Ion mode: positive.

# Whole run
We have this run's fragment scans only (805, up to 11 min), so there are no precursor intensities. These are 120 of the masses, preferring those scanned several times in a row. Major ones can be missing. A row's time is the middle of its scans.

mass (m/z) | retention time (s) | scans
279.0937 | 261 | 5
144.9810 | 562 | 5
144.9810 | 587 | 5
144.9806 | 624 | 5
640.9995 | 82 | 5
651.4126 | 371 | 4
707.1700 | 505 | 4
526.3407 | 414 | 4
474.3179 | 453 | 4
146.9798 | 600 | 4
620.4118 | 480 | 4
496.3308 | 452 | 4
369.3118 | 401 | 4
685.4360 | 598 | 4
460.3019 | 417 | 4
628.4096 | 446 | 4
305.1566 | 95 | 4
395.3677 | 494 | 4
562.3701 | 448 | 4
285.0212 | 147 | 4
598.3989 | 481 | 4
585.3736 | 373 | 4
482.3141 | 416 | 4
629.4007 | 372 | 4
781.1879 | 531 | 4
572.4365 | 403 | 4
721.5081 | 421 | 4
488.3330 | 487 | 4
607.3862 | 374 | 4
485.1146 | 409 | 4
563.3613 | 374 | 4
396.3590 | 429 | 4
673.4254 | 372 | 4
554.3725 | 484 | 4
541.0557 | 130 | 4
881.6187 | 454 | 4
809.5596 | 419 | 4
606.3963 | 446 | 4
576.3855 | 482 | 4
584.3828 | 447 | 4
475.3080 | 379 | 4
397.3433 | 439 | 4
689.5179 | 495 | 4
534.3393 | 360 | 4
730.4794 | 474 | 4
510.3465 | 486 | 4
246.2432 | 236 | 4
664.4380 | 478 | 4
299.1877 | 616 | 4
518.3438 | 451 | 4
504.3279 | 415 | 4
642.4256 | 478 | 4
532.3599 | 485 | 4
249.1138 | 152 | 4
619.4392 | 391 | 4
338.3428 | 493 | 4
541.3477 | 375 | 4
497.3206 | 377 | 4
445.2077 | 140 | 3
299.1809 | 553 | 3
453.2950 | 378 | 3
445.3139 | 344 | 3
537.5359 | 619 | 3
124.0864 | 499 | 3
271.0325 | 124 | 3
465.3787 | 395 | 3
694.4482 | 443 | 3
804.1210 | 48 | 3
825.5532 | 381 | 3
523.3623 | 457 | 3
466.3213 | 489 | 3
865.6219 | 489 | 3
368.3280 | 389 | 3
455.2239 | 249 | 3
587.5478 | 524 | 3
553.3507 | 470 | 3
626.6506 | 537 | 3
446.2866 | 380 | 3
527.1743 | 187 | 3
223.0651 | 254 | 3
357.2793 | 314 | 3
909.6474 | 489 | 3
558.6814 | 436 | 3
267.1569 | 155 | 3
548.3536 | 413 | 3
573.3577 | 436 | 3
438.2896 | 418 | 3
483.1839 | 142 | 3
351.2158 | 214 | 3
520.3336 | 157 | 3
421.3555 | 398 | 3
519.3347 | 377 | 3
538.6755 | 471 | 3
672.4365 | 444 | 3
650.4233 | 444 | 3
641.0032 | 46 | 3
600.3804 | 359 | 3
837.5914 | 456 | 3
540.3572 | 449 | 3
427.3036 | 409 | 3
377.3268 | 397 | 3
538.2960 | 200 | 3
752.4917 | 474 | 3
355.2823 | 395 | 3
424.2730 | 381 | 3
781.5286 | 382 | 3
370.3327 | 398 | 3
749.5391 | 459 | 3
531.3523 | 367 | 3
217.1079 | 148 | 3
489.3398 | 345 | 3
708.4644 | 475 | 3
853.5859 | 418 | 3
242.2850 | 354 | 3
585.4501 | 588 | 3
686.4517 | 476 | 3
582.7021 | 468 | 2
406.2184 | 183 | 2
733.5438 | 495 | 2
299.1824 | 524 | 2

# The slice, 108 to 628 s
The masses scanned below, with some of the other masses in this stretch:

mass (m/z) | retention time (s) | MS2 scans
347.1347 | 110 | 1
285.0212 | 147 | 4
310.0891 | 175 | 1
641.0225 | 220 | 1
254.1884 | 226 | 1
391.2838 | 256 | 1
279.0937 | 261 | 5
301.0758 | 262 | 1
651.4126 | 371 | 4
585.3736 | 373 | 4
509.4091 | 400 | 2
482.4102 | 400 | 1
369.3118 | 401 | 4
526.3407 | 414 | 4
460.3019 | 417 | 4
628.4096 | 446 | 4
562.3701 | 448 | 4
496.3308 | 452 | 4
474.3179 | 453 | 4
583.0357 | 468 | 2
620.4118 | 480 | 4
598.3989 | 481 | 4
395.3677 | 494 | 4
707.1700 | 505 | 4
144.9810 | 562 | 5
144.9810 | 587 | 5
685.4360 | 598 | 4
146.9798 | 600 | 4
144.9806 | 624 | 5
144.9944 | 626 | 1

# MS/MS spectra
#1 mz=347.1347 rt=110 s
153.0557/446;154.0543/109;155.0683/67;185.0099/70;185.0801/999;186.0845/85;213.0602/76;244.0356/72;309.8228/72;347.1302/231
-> Ion formula probably C15H23O9+.
Fragment ions: 185.0801 C9H13O4+; 213.0602 C6H13O8+; 347.1302 precursor

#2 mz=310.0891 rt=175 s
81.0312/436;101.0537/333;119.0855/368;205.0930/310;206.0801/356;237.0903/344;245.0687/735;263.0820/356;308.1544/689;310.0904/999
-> Small ions: 119.0855 C9H11+.

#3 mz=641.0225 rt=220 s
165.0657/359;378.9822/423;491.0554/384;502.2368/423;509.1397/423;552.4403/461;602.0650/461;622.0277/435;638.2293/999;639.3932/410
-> Not annotated.

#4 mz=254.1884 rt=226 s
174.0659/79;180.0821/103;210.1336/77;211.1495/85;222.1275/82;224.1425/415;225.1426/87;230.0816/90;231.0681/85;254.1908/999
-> Unknown.

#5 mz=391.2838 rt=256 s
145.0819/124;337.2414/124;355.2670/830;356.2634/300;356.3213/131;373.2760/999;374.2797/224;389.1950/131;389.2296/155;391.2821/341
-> Ion formula C24H39O4+; adduct and structure open.

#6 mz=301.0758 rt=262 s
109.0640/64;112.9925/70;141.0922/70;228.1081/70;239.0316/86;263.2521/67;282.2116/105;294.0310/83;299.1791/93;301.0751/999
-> Ion formula probably C18H15NaOP+. This ion alone may not settle the call.

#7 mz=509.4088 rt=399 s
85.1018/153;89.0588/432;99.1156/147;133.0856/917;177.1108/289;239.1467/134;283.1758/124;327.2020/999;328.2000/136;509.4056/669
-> Small ions: 133.0856 C6H13O3+, 85.1018 C6H13+. Often a marker: 133.0856 (polyethylene glycol unit); isomers are possible.

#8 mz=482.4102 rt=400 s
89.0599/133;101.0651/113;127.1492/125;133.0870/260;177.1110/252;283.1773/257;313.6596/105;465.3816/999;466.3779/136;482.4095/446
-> Mass differences fit NH3 to 465.3816. Small ions: 89.0599 C4H9O2+.

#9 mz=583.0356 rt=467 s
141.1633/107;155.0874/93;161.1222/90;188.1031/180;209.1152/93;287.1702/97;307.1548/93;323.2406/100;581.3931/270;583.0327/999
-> Small ions: 141.1633 C10H21+.

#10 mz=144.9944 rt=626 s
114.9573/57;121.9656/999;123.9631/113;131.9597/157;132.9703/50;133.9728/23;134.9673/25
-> Likely inorganic or metal-containing ion.

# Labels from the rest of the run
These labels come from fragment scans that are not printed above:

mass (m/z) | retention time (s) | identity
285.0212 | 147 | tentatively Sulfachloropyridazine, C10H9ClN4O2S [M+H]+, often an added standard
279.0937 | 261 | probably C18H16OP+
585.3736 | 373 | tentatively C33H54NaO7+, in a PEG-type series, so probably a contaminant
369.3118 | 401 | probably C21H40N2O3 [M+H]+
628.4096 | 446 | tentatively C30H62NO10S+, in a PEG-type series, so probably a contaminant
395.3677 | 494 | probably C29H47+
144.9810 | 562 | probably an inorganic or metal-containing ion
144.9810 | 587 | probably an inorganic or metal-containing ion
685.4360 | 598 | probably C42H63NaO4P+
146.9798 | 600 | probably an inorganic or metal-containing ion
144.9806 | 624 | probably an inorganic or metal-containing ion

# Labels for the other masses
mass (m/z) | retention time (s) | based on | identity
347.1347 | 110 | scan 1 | tentatively C15H23O9+
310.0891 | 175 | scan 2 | unknown
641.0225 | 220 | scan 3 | unknown
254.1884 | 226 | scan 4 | unknown
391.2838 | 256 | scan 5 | probably C24H39O4+
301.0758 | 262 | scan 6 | tentatively C18H15NaOP+
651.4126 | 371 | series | likely an ethoxylated polymer, one of a series 44.026 Da apart in neutral mass
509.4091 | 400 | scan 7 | unknown
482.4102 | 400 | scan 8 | unknown
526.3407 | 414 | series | likely an ethoxylated polymer, one of a series 44.026 Da apart in neutral mass
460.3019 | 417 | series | likely an ethoxylated polymer, one of a series 44.026 Da apart in neutral mass
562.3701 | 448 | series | likely an ethoxylated polymer, one of a series 44.026 Da apart in neutral mass
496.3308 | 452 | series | likely an ethoxylated polymer, one of a series 44.026 Da apart in neutral mass
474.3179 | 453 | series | likely an ethoxylated polymer, one of a series 44.026 Da apart in neutral mass
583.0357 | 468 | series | likely an ethoxylated polymer, one of a series 44.026 Da apart in neutral mass
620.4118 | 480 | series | likely an ethoxylated polymer, one of a series 44.026 Da apart in neutral mass
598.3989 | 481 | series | likely an ethoxylated polymer, one of a series 44.026 Da apart in neutral mass
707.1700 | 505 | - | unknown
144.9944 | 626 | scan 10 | probably an inorganic or metal-containing ion